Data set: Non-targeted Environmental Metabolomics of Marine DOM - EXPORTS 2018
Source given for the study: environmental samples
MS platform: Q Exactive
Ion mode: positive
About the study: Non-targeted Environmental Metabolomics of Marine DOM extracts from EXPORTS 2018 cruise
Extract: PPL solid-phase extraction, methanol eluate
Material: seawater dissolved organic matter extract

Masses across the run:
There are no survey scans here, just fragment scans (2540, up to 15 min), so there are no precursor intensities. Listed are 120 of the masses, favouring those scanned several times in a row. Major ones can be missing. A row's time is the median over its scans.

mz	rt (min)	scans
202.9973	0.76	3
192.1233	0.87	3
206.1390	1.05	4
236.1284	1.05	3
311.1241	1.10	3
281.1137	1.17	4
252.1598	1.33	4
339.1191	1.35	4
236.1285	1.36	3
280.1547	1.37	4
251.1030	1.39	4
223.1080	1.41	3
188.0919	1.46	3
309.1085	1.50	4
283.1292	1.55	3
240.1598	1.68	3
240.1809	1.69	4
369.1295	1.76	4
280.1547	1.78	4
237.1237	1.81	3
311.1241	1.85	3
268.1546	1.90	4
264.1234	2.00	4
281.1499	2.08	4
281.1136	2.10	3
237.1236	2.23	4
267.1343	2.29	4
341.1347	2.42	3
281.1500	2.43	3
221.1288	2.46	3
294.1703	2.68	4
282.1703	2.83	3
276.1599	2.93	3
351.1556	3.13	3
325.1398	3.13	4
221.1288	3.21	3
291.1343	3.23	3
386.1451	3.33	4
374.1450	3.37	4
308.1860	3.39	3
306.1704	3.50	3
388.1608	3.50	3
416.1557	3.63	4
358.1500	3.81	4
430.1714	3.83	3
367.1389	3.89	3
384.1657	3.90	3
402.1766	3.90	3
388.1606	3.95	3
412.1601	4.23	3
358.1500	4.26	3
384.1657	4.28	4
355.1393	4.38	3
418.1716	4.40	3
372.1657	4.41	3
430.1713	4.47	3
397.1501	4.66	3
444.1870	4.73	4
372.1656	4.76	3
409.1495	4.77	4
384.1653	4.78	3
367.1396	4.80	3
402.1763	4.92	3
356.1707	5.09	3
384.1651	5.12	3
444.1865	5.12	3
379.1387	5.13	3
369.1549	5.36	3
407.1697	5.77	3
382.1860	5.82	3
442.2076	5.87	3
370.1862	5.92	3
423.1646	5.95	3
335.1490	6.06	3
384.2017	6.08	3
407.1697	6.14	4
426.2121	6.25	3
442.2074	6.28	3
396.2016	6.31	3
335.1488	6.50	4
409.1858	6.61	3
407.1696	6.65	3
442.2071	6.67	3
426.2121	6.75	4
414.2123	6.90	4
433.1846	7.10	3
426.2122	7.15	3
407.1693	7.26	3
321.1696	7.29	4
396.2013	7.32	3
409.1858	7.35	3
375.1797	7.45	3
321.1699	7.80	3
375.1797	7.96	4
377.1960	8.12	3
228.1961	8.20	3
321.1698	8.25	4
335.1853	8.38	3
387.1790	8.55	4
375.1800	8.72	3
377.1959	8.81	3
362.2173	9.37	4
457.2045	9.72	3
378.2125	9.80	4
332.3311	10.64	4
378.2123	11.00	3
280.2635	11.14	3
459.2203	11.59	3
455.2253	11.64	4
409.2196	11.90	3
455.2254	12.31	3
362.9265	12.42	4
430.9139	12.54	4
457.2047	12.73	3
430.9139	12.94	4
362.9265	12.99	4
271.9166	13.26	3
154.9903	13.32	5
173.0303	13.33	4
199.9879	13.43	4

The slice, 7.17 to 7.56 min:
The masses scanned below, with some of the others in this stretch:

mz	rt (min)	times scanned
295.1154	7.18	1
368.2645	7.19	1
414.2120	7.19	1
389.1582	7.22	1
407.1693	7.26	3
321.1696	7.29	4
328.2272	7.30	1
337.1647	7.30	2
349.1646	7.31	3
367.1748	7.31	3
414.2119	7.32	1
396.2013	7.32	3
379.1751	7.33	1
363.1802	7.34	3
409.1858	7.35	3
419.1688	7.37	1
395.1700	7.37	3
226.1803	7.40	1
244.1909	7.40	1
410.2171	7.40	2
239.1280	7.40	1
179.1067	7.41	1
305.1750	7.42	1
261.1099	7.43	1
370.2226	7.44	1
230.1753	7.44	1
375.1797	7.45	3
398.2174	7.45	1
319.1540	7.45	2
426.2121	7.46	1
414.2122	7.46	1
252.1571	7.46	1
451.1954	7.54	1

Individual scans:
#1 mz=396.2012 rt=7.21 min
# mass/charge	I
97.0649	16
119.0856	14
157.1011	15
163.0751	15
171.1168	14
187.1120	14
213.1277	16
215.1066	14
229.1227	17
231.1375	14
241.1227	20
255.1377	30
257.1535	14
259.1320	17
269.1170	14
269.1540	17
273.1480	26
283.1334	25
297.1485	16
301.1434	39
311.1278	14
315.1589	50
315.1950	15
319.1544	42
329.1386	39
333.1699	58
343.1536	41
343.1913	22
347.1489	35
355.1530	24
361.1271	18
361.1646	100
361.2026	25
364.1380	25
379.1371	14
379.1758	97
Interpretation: Peaks explained: 379.1758 C20H27O7+, 361.1646 C20H25O6+. C20H30NO7+; most likely C20H26O7 as [M+NH4]+. No structure assigned. Estimated probability 0.96.

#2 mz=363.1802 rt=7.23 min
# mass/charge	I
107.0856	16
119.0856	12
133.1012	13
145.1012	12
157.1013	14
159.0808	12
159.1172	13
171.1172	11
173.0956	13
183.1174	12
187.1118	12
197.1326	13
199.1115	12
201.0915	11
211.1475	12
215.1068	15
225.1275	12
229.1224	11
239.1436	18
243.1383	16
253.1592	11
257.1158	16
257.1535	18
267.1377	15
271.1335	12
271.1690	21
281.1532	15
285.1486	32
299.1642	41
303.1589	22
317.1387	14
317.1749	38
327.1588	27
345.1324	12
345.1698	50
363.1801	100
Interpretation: Fragment formulas: 345.1698 C20H25O5+, 317.1749 C19H25O4+, 299.1642 C19H23O3+. Ion formula C20H27O6+; adduct and structure open. Estimated probability 1.00.

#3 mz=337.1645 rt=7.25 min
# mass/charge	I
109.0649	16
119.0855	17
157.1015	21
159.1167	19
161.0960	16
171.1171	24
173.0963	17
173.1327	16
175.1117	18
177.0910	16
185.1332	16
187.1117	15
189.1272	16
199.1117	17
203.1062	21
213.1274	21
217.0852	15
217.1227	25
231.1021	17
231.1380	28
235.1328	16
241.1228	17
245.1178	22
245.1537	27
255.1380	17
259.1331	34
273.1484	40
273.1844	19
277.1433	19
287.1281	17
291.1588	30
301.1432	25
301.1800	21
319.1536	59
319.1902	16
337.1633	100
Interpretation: Fragment formulas: 319.1536 C18H23O5+, 291.1588 C17H23O4+, 273.1484 C17H21O3+, 259.1331 C16H19O3+. Ion formula C18H25O6+; adduct and structure open. Estimated probability 1.00.

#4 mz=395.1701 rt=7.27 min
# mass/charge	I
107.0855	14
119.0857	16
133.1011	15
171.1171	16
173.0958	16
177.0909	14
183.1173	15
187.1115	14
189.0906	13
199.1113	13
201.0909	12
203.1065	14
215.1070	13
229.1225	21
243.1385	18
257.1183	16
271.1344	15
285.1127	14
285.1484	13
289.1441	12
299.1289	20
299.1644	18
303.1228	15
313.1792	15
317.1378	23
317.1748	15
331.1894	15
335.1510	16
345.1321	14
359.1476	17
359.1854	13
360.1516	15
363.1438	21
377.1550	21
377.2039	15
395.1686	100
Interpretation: Assigned ions: 363.1438 C19H23O7+, 317.1378 C18H21O5+, 299.1644 C19H23O3+, 299.1289 C18H19O4+, 243.1385 C16H19O2+, 229.1225 C15H17O2+. C20H27O8+; most likely C20H26O8 as [M+H]+. No structure assigned. Estimated probability 0.94.

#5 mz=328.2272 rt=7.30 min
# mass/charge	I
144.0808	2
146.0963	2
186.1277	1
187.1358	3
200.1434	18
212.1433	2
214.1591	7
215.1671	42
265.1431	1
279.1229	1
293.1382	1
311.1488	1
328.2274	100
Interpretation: Assigned ions: 214.1591 C15H20N+, 200.1434 C14H18N+. Ion formula C21H30NO2+; adduct and structure open. Estimated probability 0.99.

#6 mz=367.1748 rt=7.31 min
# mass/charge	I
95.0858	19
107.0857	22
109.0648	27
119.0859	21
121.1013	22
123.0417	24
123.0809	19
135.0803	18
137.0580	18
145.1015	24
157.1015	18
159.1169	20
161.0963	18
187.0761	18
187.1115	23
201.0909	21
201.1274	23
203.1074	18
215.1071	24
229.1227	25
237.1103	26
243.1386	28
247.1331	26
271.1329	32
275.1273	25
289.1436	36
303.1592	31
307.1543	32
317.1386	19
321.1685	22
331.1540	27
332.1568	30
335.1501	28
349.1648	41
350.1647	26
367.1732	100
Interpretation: Fragments: 349.1648 C19H25O6+, 289.1436 C17H21O4+. C19H27O7+; most likely C19H26O7 as [M+H]+. No structure assigned. Estimated probability 0.89.

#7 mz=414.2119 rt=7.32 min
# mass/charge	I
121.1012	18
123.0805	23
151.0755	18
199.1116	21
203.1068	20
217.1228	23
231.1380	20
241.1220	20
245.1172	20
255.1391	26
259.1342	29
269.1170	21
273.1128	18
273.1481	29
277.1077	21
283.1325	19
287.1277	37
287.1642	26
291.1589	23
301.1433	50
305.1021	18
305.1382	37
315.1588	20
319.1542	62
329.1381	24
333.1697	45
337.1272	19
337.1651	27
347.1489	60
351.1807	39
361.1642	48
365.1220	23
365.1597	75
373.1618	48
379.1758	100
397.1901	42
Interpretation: Assigned product ions: 379.1758 C20H27O7+, 365.1597 C19H25O7+, 361.1642 C20H25O6+, 347.1489 C19H23O6+, 319.1542 C18H23O5+, 301.1433 C18H21O4+. C20H32NO8+; most likely C20H28O8 as [M+NH4]+. No structure assigned. Estimated probability 0.96.

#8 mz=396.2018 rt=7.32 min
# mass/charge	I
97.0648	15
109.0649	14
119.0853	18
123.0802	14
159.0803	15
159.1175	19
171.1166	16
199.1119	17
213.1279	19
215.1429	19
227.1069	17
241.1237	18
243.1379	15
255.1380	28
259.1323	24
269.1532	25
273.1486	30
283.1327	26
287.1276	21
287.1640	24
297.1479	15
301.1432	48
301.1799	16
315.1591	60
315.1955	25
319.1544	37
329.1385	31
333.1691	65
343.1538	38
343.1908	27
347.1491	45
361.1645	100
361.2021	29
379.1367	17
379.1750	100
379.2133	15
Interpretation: Peaks explained: 379.1750 C20H27O7+, 361.1645 C20H25O6+, 333.1691 C19H25O5+. C20H30NO7+; most likely C20H26O7 as [M+NH4]+. No structure assigned. Estimated probability 0.97.

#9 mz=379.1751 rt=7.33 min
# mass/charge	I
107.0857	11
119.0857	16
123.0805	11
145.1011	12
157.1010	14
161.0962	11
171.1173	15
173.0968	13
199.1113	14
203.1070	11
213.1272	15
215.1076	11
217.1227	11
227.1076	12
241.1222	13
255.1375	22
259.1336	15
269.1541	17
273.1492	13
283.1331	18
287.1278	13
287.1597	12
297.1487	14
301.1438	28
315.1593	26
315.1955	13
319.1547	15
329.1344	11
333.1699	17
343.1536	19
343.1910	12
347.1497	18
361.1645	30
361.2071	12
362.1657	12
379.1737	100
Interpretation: Peaks explained: 361.1645 C20H25O6+, 301.1438 C18H21O4+. Ion formula C20H27O7+; adduct and structure open. Estimated probability 1.00.

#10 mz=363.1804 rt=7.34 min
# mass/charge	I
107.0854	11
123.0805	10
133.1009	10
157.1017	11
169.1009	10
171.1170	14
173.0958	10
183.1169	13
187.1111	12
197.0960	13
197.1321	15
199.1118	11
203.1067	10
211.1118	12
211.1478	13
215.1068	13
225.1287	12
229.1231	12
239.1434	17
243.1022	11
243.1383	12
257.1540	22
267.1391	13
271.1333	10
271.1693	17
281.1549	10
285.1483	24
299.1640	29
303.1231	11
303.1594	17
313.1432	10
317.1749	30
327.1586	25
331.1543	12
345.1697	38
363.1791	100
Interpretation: Assigned ions: 345.1697 C20H25O5+, 317.1749 C19H25O4+, 299.1640 C19H23O3+. Ion formula C20H27O6+; adduct and structure open. Estimated probability 1.00.

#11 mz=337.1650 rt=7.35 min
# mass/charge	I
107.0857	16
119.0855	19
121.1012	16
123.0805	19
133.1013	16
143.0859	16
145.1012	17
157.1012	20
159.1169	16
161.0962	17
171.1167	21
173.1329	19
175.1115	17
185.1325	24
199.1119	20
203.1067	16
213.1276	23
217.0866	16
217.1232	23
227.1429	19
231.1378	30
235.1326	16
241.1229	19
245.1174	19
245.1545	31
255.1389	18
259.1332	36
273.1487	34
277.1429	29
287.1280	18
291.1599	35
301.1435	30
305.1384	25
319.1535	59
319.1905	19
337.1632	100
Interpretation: Fragments: 319.1535 C18H23O5+, 291.1599 C17H23O4+, 259.1332 C16H19O3+. Ion formula C18H25O6+; adduct and structure open. Estimated probability 1.00.

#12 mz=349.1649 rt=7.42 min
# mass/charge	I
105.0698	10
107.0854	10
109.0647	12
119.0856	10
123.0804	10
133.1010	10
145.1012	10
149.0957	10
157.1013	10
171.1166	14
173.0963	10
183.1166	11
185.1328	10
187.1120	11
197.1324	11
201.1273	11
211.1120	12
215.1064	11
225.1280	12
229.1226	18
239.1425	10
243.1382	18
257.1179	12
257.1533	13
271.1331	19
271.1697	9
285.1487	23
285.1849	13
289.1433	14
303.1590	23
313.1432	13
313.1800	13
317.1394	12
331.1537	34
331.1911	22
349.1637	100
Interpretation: Fragment formulas: 331.1537 C19H23O5+, 303.1590 C18H23O4+, 285.1487 C18H21O3+, 271.1331 C17H19O3+, 243.1382 C16H19O2+, 229.1226 C15H17O2+. Ion formula C19H25O6+; adduct and structure open. Estimated probability 1.00.

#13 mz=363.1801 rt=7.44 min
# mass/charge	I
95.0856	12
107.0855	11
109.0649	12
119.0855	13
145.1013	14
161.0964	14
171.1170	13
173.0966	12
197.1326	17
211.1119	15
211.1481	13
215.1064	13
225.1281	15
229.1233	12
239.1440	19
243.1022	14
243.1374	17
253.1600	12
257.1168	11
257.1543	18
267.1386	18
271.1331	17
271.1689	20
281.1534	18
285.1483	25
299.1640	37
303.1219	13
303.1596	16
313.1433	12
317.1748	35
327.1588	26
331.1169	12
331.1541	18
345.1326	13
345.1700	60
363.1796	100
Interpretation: Peaks explained: 345.1700 C20H25O5+, 327.1588 C20H23O4+, 317.1748 C19H25O4+, 299.1640 C19H23O3+. Ion formula C20H27O6+; adduct and structure open. Estimated probability 1.00.

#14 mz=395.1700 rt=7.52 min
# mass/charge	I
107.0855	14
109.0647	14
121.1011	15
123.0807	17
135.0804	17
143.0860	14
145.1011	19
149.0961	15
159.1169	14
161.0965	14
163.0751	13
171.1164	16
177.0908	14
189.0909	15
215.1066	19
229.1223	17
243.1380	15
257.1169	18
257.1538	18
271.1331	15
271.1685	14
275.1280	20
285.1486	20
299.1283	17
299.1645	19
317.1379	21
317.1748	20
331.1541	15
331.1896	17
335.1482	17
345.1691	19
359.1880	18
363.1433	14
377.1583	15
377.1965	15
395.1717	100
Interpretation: Fragment formulas: 317.1748 C19H25O4+, 317.1379 C18H21O5+. C20H27O8+; most likely C20H26O8 as [M+H]+. No structure assigned. Estimated probability 0.83.
Chance of each structure for C20H26O8 [M+H]+:
  C=C1CC2OC(=O)C(C)C2C(CC(=O)O)(C(=O)OC)C1CCC(C)=CC(=O)O (8%)
  COC(=O)C(C)C1OC(=O)C=C2C1C(O)C1OC(=O)C3(C)CCC(O)C2(C)C13 (4%)
  not listed (88%)

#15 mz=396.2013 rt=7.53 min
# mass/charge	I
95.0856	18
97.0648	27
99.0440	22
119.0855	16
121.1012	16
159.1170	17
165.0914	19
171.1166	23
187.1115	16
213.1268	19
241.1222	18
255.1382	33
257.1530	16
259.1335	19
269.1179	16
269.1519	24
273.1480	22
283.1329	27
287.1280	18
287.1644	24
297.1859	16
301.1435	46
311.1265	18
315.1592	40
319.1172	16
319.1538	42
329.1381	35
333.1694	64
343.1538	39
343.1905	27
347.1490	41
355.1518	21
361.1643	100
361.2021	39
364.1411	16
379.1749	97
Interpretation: Assigned product ions: 379.1749 C20H27O7+, 361.1643 C20H25O6+, 333.1694 C19H25O5+. C20H30NO7+; most likely C20H26O7 as [M+NH4]+. No structure assigned. Estimated probability 0.95.

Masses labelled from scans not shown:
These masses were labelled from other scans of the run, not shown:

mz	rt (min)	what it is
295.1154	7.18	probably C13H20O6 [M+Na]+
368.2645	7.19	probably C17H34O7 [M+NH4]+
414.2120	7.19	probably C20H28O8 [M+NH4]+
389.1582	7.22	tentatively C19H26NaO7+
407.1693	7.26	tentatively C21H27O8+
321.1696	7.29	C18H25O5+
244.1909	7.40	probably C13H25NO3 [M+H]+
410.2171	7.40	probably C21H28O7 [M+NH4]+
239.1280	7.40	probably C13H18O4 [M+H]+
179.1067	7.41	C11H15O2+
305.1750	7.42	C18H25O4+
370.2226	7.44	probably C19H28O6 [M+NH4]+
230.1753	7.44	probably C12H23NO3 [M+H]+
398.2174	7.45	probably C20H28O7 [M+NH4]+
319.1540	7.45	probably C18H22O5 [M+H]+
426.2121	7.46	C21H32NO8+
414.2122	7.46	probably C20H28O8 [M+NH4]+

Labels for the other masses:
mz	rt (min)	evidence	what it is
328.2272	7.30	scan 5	C21H30NO2+
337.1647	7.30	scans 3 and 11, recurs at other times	C18H25O6+ (perhaps background, or a peak's tail)
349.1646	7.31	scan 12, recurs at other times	C19H25O6+ (perhaps background, or a peak's tail)
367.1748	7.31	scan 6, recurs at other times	probably C19H26O7 [M+H]+ (perhaps background, or a peak's tail)
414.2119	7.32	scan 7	probably C20H28O8 [M+NH4]+
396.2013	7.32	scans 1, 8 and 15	probably C20H26O7 [M+NH4]+
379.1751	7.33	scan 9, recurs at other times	C20H27O7+ (perhaps background, or a peak's tail)
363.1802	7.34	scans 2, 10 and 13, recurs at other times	C20H27O6+ (perhaps background, or a peak's tail)
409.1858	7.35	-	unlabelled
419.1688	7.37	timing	probably [M+Na]+ of the molecule that gives 414.2119 (C20H28O8)
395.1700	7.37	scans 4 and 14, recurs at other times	probably C20H26O8 [M+H]+ (perhaps background, or a peak's tail)
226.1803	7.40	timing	probably [M+H-H2O]+ of the molecule that gives 244.1909 (C13H25NO3)
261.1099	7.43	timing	probably [M+Na]+ of the molecule that gives 239.1280 (C13H18O4)
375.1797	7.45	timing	probably [M+H-H2O]+ of the molecule that gives 410.2171 (C21H28O7)
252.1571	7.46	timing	probably [M+Na]+ of the molecule that gives 230.1753 (C12H23NO3)
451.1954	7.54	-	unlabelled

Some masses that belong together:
- At 7.32 min, 2 masses probably come from one molecule, C20H28O8: 414.2119 [M+NH4]+ and 419.1688 [M+Na]+.
- At 7.40 min, 2 masses probably come from one molecule, C13H25NO3: 244.1909 [M+H]+ and 226.1803 [M+H-H2O]+.
- At 7.40 min, 2 masses probably come from one molecule, C21H28O7: 410.2171 [M+NH4]+ and 375.1797 [M+H-H2O]+.
- At 7.40 min, 2 masses probably come from one molecule, C13H18O4: 239.1280 [M+H]+ and 261.1099 [M+Na]+.
- At 7.44 min, 2 masses probably come from one molecule, C12H23NO3: 230.1753 [M+H]+ and 252.1571 [M+Na]+.